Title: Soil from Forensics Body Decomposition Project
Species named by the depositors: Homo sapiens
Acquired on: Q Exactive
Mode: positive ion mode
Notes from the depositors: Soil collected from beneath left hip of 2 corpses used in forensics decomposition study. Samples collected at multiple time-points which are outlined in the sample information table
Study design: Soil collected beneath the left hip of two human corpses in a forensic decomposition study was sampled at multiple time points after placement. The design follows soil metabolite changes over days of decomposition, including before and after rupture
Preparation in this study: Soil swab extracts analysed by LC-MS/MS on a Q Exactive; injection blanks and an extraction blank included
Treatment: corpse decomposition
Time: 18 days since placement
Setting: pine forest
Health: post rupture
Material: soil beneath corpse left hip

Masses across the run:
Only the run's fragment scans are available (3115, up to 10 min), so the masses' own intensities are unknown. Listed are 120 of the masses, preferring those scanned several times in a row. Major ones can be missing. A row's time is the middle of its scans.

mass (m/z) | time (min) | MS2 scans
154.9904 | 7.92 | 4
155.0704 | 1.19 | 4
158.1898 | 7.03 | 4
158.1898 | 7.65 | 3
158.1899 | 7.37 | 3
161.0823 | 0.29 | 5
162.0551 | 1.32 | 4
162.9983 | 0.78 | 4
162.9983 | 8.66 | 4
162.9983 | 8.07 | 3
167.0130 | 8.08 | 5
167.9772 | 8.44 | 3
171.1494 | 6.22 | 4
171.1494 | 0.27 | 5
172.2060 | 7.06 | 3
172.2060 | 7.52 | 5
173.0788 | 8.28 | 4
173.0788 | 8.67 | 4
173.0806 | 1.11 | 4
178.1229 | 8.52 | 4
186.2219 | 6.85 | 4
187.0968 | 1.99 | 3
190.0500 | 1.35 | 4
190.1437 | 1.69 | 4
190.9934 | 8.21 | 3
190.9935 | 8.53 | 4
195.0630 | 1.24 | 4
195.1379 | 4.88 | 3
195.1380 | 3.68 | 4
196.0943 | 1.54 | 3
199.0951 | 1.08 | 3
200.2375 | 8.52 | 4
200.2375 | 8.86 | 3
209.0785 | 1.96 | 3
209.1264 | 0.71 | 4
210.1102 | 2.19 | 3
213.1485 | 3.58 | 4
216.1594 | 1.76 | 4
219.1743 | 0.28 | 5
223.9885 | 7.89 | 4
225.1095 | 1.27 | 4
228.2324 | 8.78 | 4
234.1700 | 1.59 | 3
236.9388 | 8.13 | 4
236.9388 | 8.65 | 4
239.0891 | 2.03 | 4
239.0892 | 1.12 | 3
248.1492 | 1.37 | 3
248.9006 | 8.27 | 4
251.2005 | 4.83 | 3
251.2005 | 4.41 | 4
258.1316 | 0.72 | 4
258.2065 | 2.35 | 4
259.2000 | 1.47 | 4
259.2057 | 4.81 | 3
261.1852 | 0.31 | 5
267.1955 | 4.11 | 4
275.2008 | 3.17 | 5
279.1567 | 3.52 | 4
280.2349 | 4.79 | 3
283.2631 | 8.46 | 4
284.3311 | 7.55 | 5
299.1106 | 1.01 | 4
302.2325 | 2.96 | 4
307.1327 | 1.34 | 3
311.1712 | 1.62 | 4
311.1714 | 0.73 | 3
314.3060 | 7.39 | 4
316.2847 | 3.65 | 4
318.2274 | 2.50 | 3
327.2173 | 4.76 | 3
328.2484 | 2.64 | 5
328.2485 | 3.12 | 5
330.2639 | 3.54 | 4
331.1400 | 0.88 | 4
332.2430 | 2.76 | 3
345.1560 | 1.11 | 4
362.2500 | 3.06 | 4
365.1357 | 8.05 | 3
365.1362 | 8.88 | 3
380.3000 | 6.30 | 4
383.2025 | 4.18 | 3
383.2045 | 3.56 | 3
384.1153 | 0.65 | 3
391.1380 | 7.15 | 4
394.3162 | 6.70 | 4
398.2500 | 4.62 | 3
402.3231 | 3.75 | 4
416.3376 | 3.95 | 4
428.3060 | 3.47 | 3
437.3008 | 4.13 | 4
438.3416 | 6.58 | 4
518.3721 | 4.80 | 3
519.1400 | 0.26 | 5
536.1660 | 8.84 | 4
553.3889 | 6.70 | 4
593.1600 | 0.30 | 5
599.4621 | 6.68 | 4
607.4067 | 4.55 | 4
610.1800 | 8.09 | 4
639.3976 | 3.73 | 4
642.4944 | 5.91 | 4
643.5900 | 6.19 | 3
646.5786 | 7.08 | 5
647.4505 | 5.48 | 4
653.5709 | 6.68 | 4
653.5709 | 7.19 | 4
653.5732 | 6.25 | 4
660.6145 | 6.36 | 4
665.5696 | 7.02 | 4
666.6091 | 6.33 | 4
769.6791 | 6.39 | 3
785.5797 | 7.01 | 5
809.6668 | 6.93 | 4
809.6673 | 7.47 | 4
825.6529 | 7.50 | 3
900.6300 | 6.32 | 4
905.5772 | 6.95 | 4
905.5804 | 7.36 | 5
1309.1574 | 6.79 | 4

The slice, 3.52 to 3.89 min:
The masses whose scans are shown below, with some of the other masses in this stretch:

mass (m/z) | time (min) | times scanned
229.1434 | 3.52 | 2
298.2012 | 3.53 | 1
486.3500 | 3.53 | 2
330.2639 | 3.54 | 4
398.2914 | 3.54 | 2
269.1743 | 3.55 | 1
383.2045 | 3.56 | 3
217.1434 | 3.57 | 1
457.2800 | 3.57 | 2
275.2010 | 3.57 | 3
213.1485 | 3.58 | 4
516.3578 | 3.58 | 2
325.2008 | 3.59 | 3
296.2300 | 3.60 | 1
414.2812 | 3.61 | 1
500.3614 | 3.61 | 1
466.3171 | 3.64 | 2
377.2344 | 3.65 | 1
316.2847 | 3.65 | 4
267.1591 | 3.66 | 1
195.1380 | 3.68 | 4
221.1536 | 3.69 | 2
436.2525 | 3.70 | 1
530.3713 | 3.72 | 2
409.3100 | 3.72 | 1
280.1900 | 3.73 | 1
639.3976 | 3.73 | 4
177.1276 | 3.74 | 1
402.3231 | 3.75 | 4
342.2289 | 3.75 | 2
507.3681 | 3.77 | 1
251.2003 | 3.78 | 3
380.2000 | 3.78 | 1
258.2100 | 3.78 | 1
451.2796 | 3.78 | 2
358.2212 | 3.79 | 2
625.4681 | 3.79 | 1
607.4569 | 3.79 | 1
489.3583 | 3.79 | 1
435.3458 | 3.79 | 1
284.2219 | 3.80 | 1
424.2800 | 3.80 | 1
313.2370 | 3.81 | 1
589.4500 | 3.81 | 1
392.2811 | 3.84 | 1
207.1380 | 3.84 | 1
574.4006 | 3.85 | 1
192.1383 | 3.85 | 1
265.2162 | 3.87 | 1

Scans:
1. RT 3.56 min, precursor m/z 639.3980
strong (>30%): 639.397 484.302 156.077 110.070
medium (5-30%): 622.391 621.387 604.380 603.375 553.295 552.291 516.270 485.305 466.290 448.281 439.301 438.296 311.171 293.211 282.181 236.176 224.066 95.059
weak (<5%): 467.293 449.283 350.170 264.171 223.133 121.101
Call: Low-mass fragments fit 156.077 C6H10N3O2+.

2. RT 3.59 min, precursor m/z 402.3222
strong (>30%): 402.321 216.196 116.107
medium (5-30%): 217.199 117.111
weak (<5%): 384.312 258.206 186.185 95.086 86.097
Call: Ranked ion formulas (unconfirmed): C22H44NO5+, score 0.83. Top candidate: [M+H]+ of C22H43NO5. If C22H44NO5+: assigned ions: 216.196 C12H26NO2+, 186.185 C11H24NO+, 116.107 C6H14NO+, 86.097 C5H12N+.

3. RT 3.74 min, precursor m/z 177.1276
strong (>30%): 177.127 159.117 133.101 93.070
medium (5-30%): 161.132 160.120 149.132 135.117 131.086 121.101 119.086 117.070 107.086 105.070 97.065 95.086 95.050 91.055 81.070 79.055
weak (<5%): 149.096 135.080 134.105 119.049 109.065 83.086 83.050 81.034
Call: Composition C12H17O+; not identified further.
Peaks:
177.127 C12H17O+ (precursor)
159.117 C12H15+
149.132 C11H17+
149.096 C10H13O+
135.080 C9H11O+
131.086 C10H11+
119.086 C9H11+
119.049 C8H7O+
117.070 C9H9+
109.065 C7H9O+
107.086 C8H11+
105.070 C8H9+
97.065 C6H9O+
95.086 C7H11+
95.050 C6H7O+
93.070 C7H9+
91.055 C7H7+
83.086 C6H11+
83.050 C5H7O+
81.070 C6H9+
81.034 C5H5O+
79.055 C6H7+

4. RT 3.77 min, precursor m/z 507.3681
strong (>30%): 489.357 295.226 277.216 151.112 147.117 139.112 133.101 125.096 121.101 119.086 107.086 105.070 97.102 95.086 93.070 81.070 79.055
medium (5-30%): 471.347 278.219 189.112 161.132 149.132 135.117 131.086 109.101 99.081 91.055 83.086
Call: Composition C30H51O6+; not identified further.
Peaks:
489.357 C30H49O5+
471.347 C30H47O4+
295.226 C18H31O3+
277.216 C18H29O2+
189.112 C9H17O4+
161.132 C12H17+
151.112 C10H15O+
149.132 C11H17+
147.117 C11H15+
139.112 C9H15O+
131.086 C10H11+
119.086 C9H11+
109.101 C8H13+
107.086 C8H11+
105.070 C8H9+
99.081 C6H11O+
97.102 C7H13+
95.086 C7H11+
93.070 C7H9+
91.055 C7H7+
83.086 C6H11+
81.070 C6H9+
79.055 C6H7+

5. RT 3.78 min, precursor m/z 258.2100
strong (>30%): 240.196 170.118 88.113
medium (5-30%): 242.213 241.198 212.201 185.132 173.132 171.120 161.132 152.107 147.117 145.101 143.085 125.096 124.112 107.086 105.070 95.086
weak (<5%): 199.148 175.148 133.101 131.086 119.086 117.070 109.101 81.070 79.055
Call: Unassigned.

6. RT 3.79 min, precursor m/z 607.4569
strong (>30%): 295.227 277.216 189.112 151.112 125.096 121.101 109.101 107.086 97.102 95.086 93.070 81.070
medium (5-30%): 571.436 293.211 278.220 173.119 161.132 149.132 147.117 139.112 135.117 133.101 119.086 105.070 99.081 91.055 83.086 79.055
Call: Formula C36H62O7 ([M+H]+), rings plus double bonds: 6. No structure assigned.
Peaks:
571.436 C36H59O5+
295.227 C18H31O3+
293.211 C18H29O3+
277.216 C18H29O2+
189.112 C9H17O4+
161.132 C12H17+
151.112 C10H15O+
149.132 C11H17+
147.117 C11H15+
139.112 C9H15O+
119.086 C9H11+
109.101 C8H13+
107.086 C8H11+
105.070 C8H9+
99.081 C6H11O+
97.102 C7H13+
95.086 C7H11+
93.070 C7H9+
91.055 C7H7+
83.086 C6H11+
81.070 C6H9+
79.055 C6H7+

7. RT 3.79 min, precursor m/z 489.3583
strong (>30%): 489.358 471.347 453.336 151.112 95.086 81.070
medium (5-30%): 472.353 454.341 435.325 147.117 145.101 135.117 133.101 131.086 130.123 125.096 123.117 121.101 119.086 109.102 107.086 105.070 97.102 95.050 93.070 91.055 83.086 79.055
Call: Composition C30H49O5+; not identified further.
Peaks:
489.358 C30H49O5+ (precursor)
471.347 C30H47O4+
453.336 C30H45O3+
435.325 C30H43O2+
151.112 C10H15O+
147.117 C11H15+
145.101 C11H13+
131.086 C10H11+
123.117 C9H15+
119.086 C9H11+
109.102 C8H13+
107.086 C8H11+
105.070 C8H9+
97.102 C7H13+
95.086 C7H11+
95.050 C6H7O+
93.070 C7H9+
91.055 C7H7+
83.086 C6H11+
81.070 C6H9+
79.055 C6H7+

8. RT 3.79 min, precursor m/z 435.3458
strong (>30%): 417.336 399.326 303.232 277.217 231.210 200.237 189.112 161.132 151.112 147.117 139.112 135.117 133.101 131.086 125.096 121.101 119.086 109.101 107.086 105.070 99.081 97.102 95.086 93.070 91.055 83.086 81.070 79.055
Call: Composition C27H47O4+; not identified further.
Peaks:
417.336 C27H45O3+
399.326 C27H43O2+
303.232 C20H31O2+
277.217 C18H29O2+
231.210 C17H27+
189.112 C9H17O4+
161.132 C12H17+
151.112 C10H15O+
147.117 C11H15+
139.112 C9H15O+
131.086 C10H11+
119.086 C9H11+
109.101 C8H13+
107.086 C8H11+
105.070 C8H9+
99.081 C6H11O+
97.102 C7H13+
95.086 C7H11+
93.070 C7H9+
91.055 C7H7+
83.086 C6H11+
81.070 C6H9+
79.055 C6H7+

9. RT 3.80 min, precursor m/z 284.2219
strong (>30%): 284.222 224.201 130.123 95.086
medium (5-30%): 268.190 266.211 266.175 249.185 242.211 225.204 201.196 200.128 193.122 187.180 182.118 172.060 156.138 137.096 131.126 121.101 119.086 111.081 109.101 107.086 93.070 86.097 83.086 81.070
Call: Composition C16H30NO3+; not identified further.
Peaks:
284.222 C16H30NO3+ (precursor)
268.190 C15H26NO3+
266.211 C16H28NO2+
249.185 C16H25O2+
242.211 C14H28NO2+
224.201 C14H26NO+
200.128 C10H18NO3+
182.118 C10H16NO2+
156.138 C9H18NO+
137.096 C9H13O+
130.123 C7H16NO+
119.086 C9H11+
111.081 C7H11O+
109.101 C8H13+
107.086 C8H11+
95.086 C7H11+
93.070 C7H9+
86.097 C5H12N+
83.086 C6H11+
81.070 C6H9+

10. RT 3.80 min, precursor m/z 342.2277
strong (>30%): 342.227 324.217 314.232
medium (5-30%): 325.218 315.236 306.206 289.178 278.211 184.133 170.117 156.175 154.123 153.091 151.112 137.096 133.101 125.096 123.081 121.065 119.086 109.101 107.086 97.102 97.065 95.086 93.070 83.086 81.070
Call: Composition C18H32NO5+; not identified further.
Peaks:
342.227 C18H32NO5+ (precursor)
324.217 C18H30NO4+
314.232 C17H32NO4+
306.206 C18H28NO3+
278.211 C17H28NO2+
184.133 C10H18NO2+
170.117 C9H16NO2+
156.175 C10H22N+
154.123 C9H16NO+
153.091 C9H13O2+
151.112 C10H15O+
137.096 C9H13O+
123.081 C8H11O+
121.065 C8H9O+
119.086 C9H11+
109.101 C8H13+
107.086 C8H11+
97.102 C7H13+
97.065 C6H9O+
95.086 C7H11+
93.070 C7H9+
83.086 C6H11+
81.070 C6H9+

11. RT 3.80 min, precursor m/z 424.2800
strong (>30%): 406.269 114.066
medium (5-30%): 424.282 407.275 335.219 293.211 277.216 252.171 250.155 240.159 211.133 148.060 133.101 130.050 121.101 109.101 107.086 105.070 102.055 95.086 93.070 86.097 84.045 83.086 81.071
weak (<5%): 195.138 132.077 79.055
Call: Tentative composition C22H38N3O5+.
Peaks:
424.282 C22H38N3O5+ (precursor)
406.269 C22H36N3O4+
277.216 C18H29O2+
252.171 C13H22N3O2+
250.155 C13H20N3O2+
240.159 C13H22NO3+
211.133 C12H19O3+
195.138 C12H19O2+
148.060 C5H10NO4+
132.077 C4H10N3O2+
130.050 C5H8NO3+
114.066 C4H8N3O+
109.101 C8H13+
107.086 C8H11+
105.070 C8H9+
102.055 C4H8NO2+
95.086 C7H11+
93.070 C7H9+
86.097 C5H12N+
84.045 C4H6NO+
83.086 C6H11+
81.071 C6H9+
79.055 C6H7+

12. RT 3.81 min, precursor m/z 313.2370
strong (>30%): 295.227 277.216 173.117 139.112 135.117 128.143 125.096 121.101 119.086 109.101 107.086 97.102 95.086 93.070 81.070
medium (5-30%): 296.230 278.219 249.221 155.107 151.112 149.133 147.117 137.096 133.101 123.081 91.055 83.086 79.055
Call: Composition C18H33O4+; not identified further.
Peaks:
295.227 C18H31O3+
277.216 C18H29O2+
249.221 C17H29O+
173.117 C9H17O3+
155.107 C9H15O2+
151.112 C10H15O+
149.133 C11H17+
147.117 C11H15+
139.112 C9H15O+
137.096 C9H13O+
123.081 C8H11O+
119.086 C9H11+
109.101 C8H13+
107.086 C8H11+
97.102 C7H13+
95.086 C7H11+
93.070 C7H9+
91.055 C7H7+
83.086 C6H11+
81.070 C6H9+
79.055 C6H7+

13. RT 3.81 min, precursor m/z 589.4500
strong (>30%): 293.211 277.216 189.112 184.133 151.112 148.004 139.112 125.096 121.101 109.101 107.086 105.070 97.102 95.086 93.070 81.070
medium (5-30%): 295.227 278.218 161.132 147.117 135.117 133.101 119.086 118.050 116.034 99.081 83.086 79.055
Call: Low-mass fragments fit 161.132 C12H17+, 151.112 C10H15O+, 147.117 C11H15+, 139.112 C9H15O+, 119.086 C9H11+, 118.050 C4H8NO3+, 116.034 C4H6NO3+, 109.101 C8H13+, 107.086 C8H11+, 105.070 C8H9+, 99.081 C6H11O+, 97.102 C7H13+, 95.086 C7H11+, 93.070 C7H9+, 83.086 C6H11+, 81.070 C6H9+, 79.055 C6H7+.

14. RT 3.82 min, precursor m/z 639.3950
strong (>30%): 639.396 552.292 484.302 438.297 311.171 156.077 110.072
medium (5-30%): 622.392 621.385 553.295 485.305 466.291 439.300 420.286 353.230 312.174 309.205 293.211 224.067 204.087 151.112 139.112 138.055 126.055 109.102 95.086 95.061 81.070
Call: Ranked ion formulas (unconfirmed): C32H55N4O9+, score 0.14. Losses from the precursor: H2O to 621.385. Low-mass fragments fit 156.077 C6H10N3O2+, 151.112 C10H15O+, 139.112 C9H15O+, 138.055 C7H8NO2+, 126.055 C6H8NO2+, 110.072 C5H8N3+, 109.102 C8H13+, 95.086 C7H11+, 95.061 C5H7N2+, 81.070 C6H9+.

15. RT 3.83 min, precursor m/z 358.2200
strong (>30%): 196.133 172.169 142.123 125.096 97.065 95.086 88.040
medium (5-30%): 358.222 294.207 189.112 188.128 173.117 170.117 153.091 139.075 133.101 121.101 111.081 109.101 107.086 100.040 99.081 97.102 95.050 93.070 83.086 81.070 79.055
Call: Low-mass fragments fit 173.117 C9H17O3+, 142.123 C8H16NO+, 111.081 C7H11O+, 109.101 C8H13+, 107.086 C8H11+, 100.040 C4H6NO2+, 99.081 C6H11O+, 97.102 C7H13+, 97.065 C6H9O+, 95.086 C7H11+, 95.050 C6H7O+, 93.070 C7H9+, 88.040 C3H6NO2+, 83.086 C6H11+, 81.070 C6H9+, 79.055 C6H7+.

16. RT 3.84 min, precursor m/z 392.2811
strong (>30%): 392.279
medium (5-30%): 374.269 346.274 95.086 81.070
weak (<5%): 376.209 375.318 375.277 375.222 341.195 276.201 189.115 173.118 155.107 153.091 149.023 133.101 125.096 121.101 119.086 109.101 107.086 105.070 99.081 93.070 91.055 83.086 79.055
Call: Tentative composition C23H38NO4+.
Peaks:
392.279 C23H38NO4+ (precursor)
375.277 C23H37NO3+•
374.269 C23H36NO3+
346.274 C22H36NO2+
189.115 C12H15NO+•
173.118 C9H17O3+
155.107 C9H15O2+
153.091 C9H13O2+
149.023 C8H5O3+
119.086 C9H11+
109.101 C8H13+
107.086 C8H11+
105.070 C8H9+
99.081 C6H11O+
95.086 C7H11+
93.070 C7H9+
91.055 C7H7+
83.086 C6H11+
81.070 C6H9+
79.055 C6H7+

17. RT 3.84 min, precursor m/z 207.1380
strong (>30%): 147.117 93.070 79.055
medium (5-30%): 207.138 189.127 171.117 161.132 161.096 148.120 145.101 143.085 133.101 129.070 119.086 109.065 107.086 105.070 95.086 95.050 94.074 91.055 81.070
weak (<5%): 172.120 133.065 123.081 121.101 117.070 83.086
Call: Composition C13H19O2+; not identified further.
Peaks:
207.138 C13H19O2+ (precursor)
189.127 C13H17O+
171.117 C13H15+
161.132 C12H17+
161.096 C11H13O+
147.117 C11H15+
145.101 C11H13+
143.085 C11H11+
133.065 C9H9O+
129.070 C10H9+
123.081 C8H11O+
119.086 C9H11+
109.065 C7H9O+
107.086 C8H11+
105.070 C8H9+
95.086 C7H11+
95.050 C6H7O+
93.070 C7H9+
91.055 C7H7+
81.070 C6H9+
79.055 C6H7+

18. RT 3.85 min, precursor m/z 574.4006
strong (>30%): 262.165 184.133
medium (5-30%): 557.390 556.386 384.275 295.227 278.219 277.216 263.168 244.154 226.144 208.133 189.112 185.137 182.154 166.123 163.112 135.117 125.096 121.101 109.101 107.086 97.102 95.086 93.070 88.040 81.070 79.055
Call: Low-mass fragments fit 109.101 C8H13+, 107.086 C8H11+, 97.102 C7H13+, 95.086 C7H11+, 93.070 C7H9+, 88.040 C3H6NO2+, 81.070 C6H9+, 79.055 C6H7+.

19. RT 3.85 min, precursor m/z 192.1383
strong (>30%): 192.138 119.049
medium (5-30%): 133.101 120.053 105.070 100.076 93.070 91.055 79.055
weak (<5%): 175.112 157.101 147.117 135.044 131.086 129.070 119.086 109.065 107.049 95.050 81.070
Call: Composition C12H18NO+; not identified further.
Peaks:
192.138 C12H18NO+ (precursor)
175.112 C12H15O+
147.117 C11H15+
119.049 C8H7O+
105.070 C8H9+
100.076 C5H10NO+
93.070 C7H9+
91.055 C7H7+
79.055 C6H7+

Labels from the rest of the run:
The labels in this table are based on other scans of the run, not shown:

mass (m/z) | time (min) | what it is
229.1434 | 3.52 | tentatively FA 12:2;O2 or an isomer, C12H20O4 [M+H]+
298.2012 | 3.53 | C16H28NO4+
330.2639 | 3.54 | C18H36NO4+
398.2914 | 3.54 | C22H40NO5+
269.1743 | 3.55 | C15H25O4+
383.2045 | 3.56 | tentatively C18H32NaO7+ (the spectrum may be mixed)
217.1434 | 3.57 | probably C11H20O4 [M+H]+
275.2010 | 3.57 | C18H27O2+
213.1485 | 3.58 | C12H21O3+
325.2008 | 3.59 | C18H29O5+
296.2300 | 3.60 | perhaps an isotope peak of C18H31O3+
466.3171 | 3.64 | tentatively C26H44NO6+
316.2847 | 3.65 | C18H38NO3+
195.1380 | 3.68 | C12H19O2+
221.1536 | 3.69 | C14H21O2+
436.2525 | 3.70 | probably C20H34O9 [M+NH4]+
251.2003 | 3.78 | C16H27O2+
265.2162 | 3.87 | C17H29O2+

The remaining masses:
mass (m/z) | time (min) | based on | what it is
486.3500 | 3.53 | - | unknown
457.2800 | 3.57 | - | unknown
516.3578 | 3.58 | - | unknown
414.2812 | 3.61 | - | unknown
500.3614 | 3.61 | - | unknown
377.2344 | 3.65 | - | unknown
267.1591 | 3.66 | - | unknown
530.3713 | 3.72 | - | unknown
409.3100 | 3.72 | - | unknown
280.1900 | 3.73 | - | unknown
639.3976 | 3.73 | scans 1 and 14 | unknown
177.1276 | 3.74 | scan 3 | C12H17O+
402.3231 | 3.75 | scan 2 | unknown
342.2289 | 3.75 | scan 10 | C18H32NO5+
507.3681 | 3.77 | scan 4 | C30H51O6+
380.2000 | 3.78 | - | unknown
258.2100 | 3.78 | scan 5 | unknown
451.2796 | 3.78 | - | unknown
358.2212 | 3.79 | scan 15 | unknown
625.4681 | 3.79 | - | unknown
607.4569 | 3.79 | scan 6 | probably C36H62O7 [M+H]+
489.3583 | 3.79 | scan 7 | C30H49O5+
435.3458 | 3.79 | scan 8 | C27H47O4+
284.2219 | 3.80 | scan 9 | C16H30NO3+
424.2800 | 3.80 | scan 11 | tentatively C22H38N3O5+
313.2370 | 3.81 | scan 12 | C18H33O4+
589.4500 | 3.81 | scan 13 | unknown
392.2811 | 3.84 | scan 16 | tentatively C23H38NO4+
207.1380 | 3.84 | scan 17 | C13H19O2+
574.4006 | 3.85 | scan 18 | unknown
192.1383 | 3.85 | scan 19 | C12H18NO+